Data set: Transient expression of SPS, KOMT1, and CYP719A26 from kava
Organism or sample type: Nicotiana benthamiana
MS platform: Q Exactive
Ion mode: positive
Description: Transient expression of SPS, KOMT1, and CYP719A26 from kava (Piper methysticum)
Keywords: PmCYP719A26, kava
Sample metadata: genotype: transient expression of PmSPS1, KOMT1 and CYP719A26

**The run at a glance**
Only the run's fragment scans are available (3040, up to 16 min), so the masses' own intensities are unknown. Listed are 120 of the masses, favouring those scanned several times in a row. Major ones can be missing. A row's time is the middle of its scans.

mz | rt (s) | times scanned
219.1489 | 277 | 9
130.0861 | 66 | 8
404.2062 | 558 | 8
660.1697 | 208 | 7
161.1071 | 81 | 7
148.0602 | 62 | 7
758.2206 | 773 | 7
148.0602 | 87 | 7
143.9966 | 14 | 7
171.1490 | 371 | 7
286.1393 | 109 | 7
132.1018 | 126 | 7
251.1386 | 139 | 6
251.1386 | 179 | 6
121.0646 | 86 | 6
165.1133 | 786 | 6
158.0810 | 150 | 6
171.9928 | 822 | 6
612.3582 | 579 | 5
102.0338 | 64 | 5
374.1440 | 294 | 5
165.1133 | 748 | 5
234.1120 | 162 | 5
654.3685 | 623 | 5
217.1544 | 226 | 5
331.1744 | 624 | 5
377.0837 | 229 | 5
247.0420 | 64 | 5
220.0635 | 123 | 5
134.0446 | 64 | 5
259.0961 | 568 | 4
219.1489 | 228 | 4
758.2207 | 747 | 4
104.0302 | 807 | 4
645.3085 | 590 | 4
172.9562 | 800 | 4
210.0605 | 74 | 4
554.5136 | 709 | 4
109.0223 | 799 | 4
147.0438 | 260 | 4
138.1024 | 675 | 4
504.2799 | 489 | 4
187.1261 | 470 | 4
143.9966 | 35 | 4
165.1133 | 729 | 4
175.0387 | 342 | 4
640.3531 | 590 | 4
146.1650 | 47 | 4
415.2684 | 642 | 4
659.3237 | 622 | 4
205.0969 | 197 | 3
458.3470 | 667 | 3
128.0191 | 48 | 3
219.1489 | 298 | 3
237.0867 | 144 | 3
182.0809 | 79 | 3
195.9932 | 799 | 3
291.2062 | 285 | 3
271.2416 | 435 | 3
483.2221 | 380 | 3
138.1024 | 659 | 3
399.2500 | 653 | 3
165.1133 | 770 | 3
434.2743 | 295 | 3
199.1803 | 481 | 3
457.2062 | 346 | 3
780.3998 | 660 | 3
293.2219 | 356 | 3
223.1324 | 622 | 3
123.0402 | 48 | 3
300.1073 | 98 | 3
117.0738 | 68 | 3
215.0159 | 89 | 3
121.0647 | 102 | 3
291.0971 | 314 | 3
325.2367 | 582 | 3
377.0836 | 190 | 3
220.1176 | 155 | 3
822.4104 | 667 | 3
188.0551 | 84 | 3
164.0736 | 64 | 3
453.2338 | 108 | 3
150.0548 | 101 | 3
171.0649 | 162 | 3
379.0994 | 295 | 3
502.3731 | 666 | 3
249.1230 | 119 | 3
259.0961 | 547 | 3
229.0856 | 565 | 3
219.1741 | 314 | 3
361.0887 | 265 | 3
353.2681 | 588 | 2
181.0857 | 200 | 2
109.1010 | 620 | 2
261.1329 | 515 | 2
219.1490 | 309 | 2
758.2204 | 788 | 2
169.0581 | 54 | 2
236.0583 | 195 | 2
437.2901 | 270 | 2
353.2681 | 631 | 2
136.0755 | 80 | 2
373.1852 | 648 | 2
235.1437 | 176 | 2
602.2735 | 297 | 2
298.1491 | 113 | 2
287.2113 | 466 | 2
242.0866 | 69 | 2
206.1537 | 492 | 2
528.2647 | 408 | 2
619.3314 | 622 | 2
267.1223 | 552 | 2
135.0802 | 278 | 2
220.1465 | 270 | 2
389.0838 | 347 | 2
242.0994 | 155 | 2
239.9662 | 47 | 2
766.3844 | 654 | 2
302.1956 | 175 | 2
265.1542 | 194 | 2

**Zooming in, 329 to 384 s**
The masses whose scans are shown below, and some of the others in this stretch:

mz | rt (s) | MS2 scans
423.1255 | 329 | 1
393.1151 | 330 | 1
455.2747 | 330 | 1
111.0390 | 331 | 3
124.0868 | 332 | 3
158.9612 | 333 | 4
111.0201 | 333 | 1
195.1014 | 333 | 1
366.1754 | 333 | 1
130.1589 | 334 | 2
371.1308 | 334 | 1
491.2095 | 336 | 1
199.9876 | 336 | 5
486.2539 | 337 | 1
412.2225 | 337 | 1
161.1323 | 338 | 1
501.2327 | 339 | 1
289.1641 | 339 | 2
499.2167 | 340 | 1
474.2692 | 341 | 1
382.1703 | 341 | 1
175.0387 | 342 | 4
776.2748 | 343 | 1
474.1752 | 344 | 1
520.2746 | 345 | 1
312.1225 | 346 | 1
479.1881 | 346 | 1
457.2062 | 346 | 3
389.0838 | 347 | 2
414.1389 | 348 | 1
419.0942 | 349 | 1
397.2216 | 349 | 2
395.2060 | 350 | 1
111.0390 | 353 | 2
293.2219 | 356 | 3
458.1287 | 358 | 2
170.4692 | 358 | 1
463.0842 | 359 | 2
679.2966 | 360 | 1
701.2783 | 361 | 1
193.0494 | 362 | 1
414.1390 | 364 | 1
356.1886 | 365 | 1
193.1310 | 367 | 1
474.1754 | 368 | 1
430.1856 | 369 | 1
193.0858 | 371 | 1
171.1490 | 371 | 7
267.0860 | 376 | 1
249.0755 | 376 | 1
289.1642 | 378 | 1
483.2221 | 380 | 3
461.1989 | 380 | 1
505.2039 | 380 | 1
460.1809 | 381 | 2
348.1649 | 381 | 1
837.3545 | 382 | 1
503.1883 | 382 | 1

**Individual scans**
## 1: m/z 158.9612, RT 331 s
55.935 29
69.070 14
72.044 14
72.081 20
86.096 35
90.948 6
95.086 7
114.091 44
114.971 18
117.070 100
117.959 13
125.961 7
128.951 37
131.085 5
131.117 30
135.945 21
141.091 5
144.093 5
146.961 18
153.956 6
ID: Reads as iron adduct ion (FeC3H5NO3+). This scan alone may not settle the call. Estimated probability 0.95.

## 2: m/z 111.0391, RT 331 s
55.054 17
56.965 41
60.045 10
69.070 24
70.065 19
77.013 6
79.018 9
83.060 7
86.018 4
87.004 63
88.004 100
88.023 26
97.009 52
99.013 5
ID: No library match. No formula scored well. Small ions: 60.045 C2H6NO+.

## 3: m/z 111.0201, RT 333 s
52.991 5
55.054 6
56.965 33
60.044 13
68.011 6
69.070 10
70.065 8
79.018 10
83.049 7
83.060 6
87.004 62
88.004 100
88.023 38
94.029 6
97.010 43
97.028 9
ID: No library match. No formula scored well.

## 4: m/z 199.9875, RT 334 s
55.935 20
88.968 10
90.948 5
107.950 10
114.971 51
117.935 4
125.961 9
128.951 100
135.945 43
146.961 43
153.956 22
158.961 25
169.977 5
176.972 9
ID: Reads as inorganic or metal-containing ion. Estimated probability 0.80.

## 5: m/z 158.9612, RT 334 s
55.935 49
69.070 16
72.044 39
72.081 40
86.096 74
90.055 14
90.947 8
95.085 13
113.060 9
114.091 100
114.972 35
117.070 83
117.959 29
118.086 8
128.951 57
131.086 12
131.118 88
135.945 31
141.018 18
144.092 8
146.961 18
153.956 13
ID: Reads as iron adduct ion (FeC3H5NO3+). This scan alone may not settle the call. Estimated probability 0.95.

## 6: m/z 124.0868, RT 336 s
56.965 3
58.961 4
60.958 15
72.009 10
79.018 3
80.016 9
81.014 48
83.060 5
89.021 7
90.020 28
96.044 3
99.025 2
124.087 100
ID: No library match. No formula scored well. Small ions: 83.060 C4H7N2+.

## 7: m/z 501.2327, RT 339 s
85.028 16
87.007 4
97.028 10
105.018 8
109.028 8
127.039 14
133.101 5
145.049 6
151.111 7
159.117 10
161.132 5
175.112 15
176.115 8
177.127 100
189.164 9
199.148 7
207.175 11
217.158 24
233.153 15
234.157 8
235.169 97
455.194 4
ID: C24H37O11+; most likely C24H36O11 as [M+H]+. No structure assigned. Estimated probability 0.90.
Peak assignments:
- 85.028: C4H5O2+
- 87.007: C3H3O3+
- 97.028: C5H5O2+
- 105.018: C3H5O4+
- 109.028: C6H5O2+
- 127.039: C6H7O3+
- 133.101: C10H13+
- 145.049: C6H9O4+
- 151.111: C10H15O+
- 159.117: C12H15+
- 161.132: C12H17+
- 175.112: C12H15O+
- 177.127: C12H17O+
- 189.164: C14H21+
- 199.148: C15H19+
- 207.175: C14H23O+
- 217.158: C15H21O+
- 233.153: C15H21O2+
- 235.169: C15H23O2+

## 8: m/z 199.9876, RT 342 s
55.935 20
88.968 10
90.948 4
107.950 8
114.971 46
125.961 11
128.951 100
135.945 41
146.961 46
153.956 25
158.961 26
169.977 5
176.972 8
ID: Reads as inorganic or metal-containing ion. Estimated probability 0.80.

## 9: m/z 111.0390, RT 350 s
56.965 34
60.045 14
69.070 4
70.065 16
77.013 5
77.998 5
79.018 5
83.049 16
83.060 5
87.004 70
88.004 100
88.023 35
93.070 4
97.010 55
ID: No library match. No formula scored well. Small ions: 60.045 C2H6NO+.

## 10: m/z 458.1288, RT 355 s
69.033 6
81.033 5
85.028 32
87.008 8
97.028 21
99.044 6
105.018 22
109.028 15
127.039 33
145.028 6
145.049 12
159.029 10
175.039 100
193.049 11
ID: C19H24NO12+; most likely C19H20O12 as [M+NH4]+. No structure assigned. Estimated probability 0.98.
Peak assignments:
- 69.033: C4H5O+
- 81.033: C5H5O+
- 85.028: C4H5O2+
- 87.008: C3H3O3+
- 97.028: C5H5O2+
- 99.044: C5H7O2+
- 105.018: C3H5O4+
- 109.028: C6H5O2+
- 127.039: C6H7O3+
- 145.028: C9H5O2+
- 145.049: C6H9O4+
- 159.029: C6H7O5+
- 175.039: C10H7O3+
- 193.049: C10H9O4+

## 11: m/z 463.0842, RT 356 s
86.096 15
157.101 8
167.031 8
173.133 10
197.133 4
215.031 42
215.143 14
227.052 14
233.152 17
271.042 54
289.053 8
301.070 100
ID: Elutes with scan 10, and the two masses fit one molecule, C19H20O12, as [M+NH4]+ there and [M+Na]+ here. Without that clue: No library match. No formula scored well. Small ions: 173.133 C13H17+, 157.101 C12H13+, 86.096 C5H12N+.

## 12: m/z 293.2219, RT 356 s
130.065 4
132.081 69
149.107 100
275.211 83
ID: C17H29N2O2+; most likely C17H28N2O2 as [M+H]+. No structure assigned. Estimated probability 0.98. Class: Pyridines and derivatives.
Peak assignments:
- 130.065: C9H8N+
- 132.081: C9H10N+
- 149.107: C9H13N2+
- 275.211: C17H27N2O+ (H2O lost)
Candidates for C17H28N2O2 [M+H]+, with the chance of each:
- CCCCCCCC(=O)NCCCC(O)c1cccnc1 (in silico): 0.20
- not listed: 0.80

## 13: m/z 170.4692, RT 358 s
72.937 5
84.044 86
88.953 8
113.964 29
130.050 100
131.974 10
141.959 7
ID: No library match. No formula scored well.

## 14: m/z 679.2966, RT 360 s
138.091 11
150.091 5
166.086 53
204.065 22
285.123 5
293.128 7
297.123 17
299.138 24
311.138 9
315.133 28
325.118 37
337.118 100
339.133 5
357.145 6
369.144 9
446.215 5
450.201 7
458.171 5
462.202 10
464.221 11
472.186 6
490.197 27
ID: Tentatively Hv-NCC-1, COC(=O)C1C(=O)c2c([nH]c(Cc3[nH]c(C=O)c(C)c3CCO)c2C)C1c1[nH]c(CC2NC(=O)C(C(O)CO)=C2C)c(C)c1CCC(=O)O (C35H42N4O10, [M+H]+). Estimated probability 0.56. Class: Tetrapyrroles and derivatives.
Peak assignments:
- 138.091: C8H12NO+
- 150.091: C9H12NO+
- 166.086: C9H12NO2+
- 204.065: C11H10NO3+
- 285.123: C16H17N2O3+
- 293.128: C18H17N2O2+
- 297.123: C17H17N2O3+
- 299.138: C17H19N2O3+
- 311.138: C18H19N2O3+
- 315.133: C17H19N2O4+
- 325.118: C18H17N2O4+
- 337.118: C19H17N2O4+
- 339.133: C19H19N2O4+
- 357.145: C19H21N2O5+
- 369.144: C20H21N2O5+
- 450.201: C25H28N3O5+
- 458.171: C26H24N3O5+
- 462.202: C26H28N3O5+
- 464.221: C31H30NO3+
- 472.186: C27H26N3O5+
- 490.197: C27H28N3O6+
Candidates for C35H42N4O10 [M+H]+, with the chance of each:
- Hv-NCC-1, COC(=O)C1C(=O)c2c([nH]c(Cc3[nH]c(C=O)c(C)c3CCO)c2C)C1c1[nH]c(CC2NC(=O)C(C(O)CO)=C2C)c(C)c1CCC(=O)O: 0.56
- not listed: 0.44

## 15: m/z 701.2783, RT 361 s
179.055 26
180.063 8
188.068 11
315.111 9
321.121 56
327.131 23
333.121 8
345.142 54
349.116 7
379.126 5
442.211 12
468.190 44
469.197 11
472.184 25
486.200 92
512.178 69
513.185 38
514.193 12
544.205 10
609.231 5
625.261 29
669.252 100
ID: Elutes with scan 14, and together they fit one molecule, C35H42N4O10, as [M+H]+ there and [M+Na]+ here. That would make the ion C35H42N4NaO10+.
Peak assignments:
- 179.055: C6H11O6+
- 180.063: C7H11NNaO3+
- 188.068: C9H11NNaO2+
- 321.121: C17H18N2NaO3+
- 327.131: C16H20N2NaO4+
- 333.121: C18H18N2NaO3+
- 345.142: C16H22N2NaO5+
- 349.116: C18H18N2NaO4+
- 379.126: C19H20N2NaO5+
- 472.184: C25H27N3NaO5+
- 486.200: C26H29N3NaO5+
- 512.178: C27H27N3NaO6+
- 513.185: C26H29N2O9+
- 544.205: C28H31N3NaO7+
- 609.231: C32H34N4NaO7+ (C3H8O3 lost)
- 625.261: C33H38N4NaO7+ (C2H4O3 lost)
- 669.252: C34H38N4NaO9+ (CH4O lost)
Candidates for C35H42N4O10 [M+Na]+, with the chance of each:
- Hv-NCC-1, COC(=O)C1C(=O)c2c([nH]c(Cc3[nH]c(C=O)c(C)c3CCO)c2C)C1c1[nH]c(CC2NC(=O)C(C(O)CO)=C2C)c(C)c1CCC(=O)O: 0.40
- not listed: 0.60

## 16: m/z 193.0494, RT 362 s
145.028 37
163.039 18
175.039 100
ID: Composition C10H9O4+; not identified further. Estimated probability 1.00. Class: Cinnamic acids and derivatives.
Peak assignments:
- 145.028: C9H5O2+ (CH4O2 lost)
- 163.039: C9H7O3+ (CH2O lost)
- 175.039: C10H7O3+ (H2O lost)

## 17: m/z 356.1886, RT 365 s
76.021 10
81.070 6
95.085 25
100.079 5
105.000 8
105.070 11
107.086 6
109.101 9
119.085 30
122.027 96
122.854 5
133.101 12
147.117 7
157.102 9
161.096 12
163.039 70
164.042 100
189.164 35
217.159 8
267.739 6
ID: Best ion formula, uncertain: C18H30NO4S+. This spectrum alone may not be enough to confirm it. Estimated probability 0.53.
Peak assignments:
- 76.021: C2H6NS+
- 81.070: C6H9+
- 95.085: C7H11+
- 105.000: C3H5O2S+
- 105.070: C8H9+
- 107.086: C8H11+
- 109.101: C8H13+
- 119.085: C9H11+
- 122.027: C3H8NO2S+
- 133.101: C10H13+
- 147.117: C11H15+
- 157.102: C12H13+
- 161.096: C11H13O+
- 163.039: C9H7O3+
- 189.164: C14H21+

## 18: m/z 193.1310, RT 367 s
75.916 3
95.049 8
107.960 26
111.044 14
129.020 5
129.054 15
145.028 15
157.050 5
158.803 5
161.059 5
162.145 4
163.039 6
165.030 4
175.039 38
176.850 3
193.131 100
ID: Composition C9H18N2NaO+; not identified further. Another ion of the same compound would help confirm this.

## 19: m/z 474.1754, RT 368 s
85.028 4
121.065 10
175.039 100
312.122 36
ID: Level 4: C24H28NO9+.
Peak assignments:
- 85.028: C4H5O2+
- 121.065: C8H9O+
- 175.039: C10H7O3+
- 312.122: C18H18NO4+

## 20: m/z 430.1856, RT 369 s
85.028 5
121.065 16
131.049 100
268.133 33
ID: Composition C23H28NO7+; not identified further. Estimated probability 1.00.
Peak assignments:
- 85.028: C4H5O2+
- 121.065: C8H9O+
- 131.049: C9H7O+
- 268.133: C17H18NO2+

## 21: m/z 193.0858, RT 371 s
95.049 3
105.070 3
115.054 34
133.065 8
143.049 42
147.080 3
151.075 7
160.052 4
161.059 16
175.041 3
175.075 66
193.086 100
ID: Composition C11H13O3+; not identified further. Estimated probability 1.00.
Peak assignments:
- 95.049: C6H7O+ (C5H6O2 lost)
- 105.070: C8H9+ (C3H4O3 lost)
- 115.054: C9H7+ (C2H6O3 lost)
- 133.065: C9H9O+ (C2H4O2 lost)
- 143.049: C10H7O+
- 147.080: C10H11O+ (CH2O2 lost)
- 151.075: C9H11O2+ (C2H2O lost)
- 161.059: C10H9O2+ (CH4O lost)
- 175.075: C11H11O2+ (H2O lost)
- 193.086: precursor

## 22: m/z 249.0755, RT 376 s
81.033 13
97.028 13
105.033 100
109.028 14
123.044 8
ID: Composition C13H13O5+; not identified further. Estimated probability 1.00.
Peak assignments:
- 81.033: C5H5O+
- 97.028: C5H5O2+
- 105.033: C7H5O+
- 109.028: C6H5O2+
- 123.044: C7H7O2+
Candidates, with the chance of each:
- vacciniin, O=C(OCC1OC(O)C(O)C(O)C1O)c1ccccc1 as [M+H-2H2O]+: 0.09
- O=C(OC1COC2C(O)C(O)OC12)c1ccccc1 as [M+H-H2O]+: 0.08
- O=C(OC1C(O)C2COC(O2)C1O)c1ccccc1 as [M+H-H2O]+: 0.07
- O=C(OC1COC2C(=O)COC12)c1ccccc1 as [M+H]+: 0.05
- not listed: 0.71

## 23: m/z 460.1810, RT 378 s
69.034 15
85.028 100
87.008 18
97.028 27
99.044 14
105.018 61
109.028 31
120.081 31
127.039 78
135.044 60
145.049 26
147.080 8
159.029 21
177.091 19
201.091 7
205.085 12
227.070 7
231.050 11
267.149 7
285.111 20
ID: Composition C20H30NO11+; not identified further. Estimated probability 1.00.
Peak assignments:
- 69.034: C4H5O+
- 85.028: C4H5O2+
- 87.008: C3H3O3+
- 97.028: C5H5O2+
- 99.044: C5H7O2+
- 105.018: C3H5O4+
- 109.028: C6H5O2+
- 127.039: C6H7O3+
- 135.044: C8H7O2+
- 145.049: C6H9O4+
- 147.080: C10H11O+
- 159.029: C6H7O5+
- 177.091: C11H13O2+
- 201.091: C13H13O2+
- 205.085: C12H13O3+
- 227.070: C14H11O3+
- 231.050: C9H11O7+
- 285.111: C17H17O4+

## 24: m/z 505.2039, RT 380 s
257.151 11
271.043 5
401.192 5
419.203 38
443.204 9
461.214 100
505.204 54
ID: C24H34NaO10+; most likely C24H34O10 as [M+Na]+. No structure assigned. Estimated probability 0.97. Class: Prenol lipids.
Peak assignments:
- 257.151: C15H22NaO2+
- 271.043: C9H12NaO8+
- 401.192: C21H30NaO6+
- 419.203: C21H32NaO7+ (C3H2O3 lost)
- 443.204: C23H32NaO7+ (CH2O3 lost)
- 461.214: C23H34NaO8+ (CO2 lost)
- 505.204: precursor

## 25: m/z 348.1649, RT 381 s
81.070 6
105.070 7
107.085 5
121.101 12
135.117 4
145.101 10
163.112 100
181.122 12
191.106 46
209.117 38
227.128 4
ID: C15H26NO8+; most likely C15H22O8 as [M+NH4]+. No structure assigned. Estimated probability 0.95.
Peak assignments:
- 81.070: C6H9+
- 105.070: C8H9+
- 107.085: C8H11+
- 121.101: C9H13+
- 135.117: C10H15+
- 145.101: C11H13+
- 163.112: C11H15O+
- 181.122: C11H17O2+
- 191.106: C12H15O2+
- 209.117: C12H17O3+
- 227.128: C12H19O4+

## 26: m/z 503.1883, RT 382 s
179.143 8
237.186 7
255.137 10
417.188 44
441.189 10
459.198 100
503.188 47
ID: C24H32NaO10+; most likely C24H32O10 as [M+Na]+. No structure assigned. Estimated probability 0.97. Class: Prenol lipids.
Peak assignments:
- 179.143: C12H19O+
- 417.188: C21H30NaO7+ (C3H2O3 lost)
- 441.189: C23H30NaO7+ (CH2O3 lost)
- 459.198: C23H32NaO8+ (CO2 lost)
- 503.188: precursor

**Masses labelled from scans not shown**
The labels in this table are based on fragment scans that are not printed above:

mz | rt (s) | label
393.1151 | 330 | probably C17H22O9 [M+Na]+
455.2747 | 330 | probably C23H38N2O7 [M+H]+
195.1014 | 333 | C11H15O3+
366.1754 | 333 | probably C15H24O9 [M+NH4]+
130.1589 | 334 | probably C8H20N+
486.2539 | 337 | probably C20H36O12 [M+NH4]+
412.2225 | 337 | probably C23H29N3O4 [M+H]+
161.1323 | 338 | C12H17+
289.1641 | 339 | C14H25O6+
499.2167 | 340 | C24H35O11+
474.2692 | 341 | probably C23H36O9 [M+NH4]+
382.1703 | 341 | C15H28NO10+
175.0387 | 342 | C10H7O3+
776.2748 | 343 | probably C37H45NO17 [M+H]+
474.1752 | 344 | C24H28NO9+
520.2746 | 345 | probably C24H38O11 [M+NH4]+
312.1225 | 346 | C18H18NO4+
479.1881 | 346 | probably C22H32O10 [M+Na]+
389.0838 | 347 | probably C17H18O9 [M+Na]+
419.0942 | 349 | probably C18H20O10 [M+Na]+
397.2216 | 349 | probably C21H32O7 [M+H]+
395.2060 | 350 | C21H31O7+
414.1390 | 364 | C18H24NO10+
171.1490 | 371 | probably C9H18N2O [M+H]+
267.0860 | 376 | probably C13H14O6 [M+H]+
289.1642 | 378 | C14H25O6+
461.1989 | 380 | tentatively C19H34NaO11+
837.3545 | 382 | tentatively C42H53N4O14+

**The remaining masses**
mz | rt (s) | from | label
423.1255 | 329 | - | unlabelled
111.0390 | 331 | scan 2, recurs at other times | unlabelled (perhaps background, or a peak's tail)
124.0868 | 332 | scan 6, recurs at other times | unlabelled (perhaps background, or a peak's tail)
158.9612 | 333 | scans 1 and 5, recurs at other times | probably an iron adduct ion (perhaps background, or a peak's tail)
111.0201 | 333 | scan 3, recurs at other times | unlabelled (perhaps background, or a peak's tail)
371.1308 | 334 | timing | probably [M+Na]+ of the molecule that gives 366.1754 (C15H24O9)
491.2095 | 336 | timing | probably [M+Na]+ of the molecule that gives 486.2539 (C20H36O12)
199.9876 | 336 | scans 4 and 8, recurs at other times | probably an inorganic or metal-containing ion (perhaps background, or a peak's tail)
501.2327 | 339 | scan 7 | probably C24H36O11 [M+H]+
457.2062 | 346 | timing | probably [M+H]+ of the molecule that gives 479.1881 (C22H32O10)
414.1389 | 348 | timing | probably [M+NH4]+ of the molecule that gives 419.0942 (C18H20O10)
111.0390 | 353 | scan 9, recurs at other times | unlabelled (perhaps background, or a peak's tail)
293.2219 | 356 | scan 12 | probably C17H28N2O2 [M+H]+
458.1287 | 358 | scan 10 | probably C19H20O12 [M+NH4]+
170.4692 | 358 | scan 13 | unlabelled
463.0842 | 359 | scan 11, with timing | probably [M+Na]+ of the molecule that gives 458.1287 (C19H20O12)
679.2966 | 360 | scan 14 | tentatively Hv-NCC-1, C35H42N4O10 [M+H]+
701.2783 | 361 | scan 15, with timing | probably [M+Na]+ of the molecule that gives 679.2966 (tentatively Hv-NCC-1)
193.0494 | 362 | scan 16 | C10H9O4+
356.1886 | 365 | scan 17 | tentatively C18H30NO4S+
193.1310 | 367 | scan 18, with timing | probably [M+Na]+ of the molecule that gives 171.1490 (C9H18N2O)
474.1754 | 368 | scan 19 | C24H28NO9+
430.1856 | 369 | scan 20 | C23H28NO7+
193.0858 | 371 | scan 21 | C11H13O3+
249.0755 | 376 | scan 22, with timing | probably [M+H-H2O]+ of the molecule that gives 267.0860 (C13H14O6)
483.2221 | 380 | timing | probably [M+H]+ of the molecule that gives 505.2039 (C24H34O10)
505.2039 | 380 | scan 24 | probably C24H34O10 [M+Na]+
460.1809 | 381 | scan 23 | C20H30NO11+
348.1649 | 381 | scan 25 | probably C15H22O8 [M+NH4]+
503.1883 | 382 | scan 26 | probably C24H32O10 [M+Na]+

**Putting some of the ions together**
- At 333 s, 2 masses probably come from one molecule, C15H24O9: 366.1754 [M+NH4]+ and 371.1308 [M+Na]+.
- At 337 s, 2 masses probably come from one molecule, C20H36O12: 486.2539 [M+NH4]+ and 491.2095 [M+Na]+.
- At 346 s, 2 masses probably come from one molecule, C22H32O10: 479.1881 [M+Na]+ and 457.2062 [M+H]+.
- At 349 s, 2 masses probably come from one molecule, C18H20O10: 419.0942 [M+Na]+ and 414.1389 [M+NH4]+.
- At 358 s, 2 masses probably come from one molecule, C19H20O12: 458.1287 [M+NH4]+ and 463.0842 [M+Na]+.
- At 360 s, 2 masses probably come from one molecule, tentatively Hv-NCC-1 (C35H42N4O10): 679.2966 [M+H]+ and 701.2783 [M+Na]+.
- At 371 s, 2 masses probably come from one molecule, C9H18N2O: 171.1490 [M+H]+ and 193.1310 [M+Na]+.
- At 376 s, 2 masses probably come from one molecule, C13H14O6: 267.0860 [M+H]+ and 249.0755 [M+H-H2O]+.
- At 380 s, 2 masses probably come from one molecule, C24H34O10: 505.2039 [M+Na]+ and 483.2221 [M+H]+.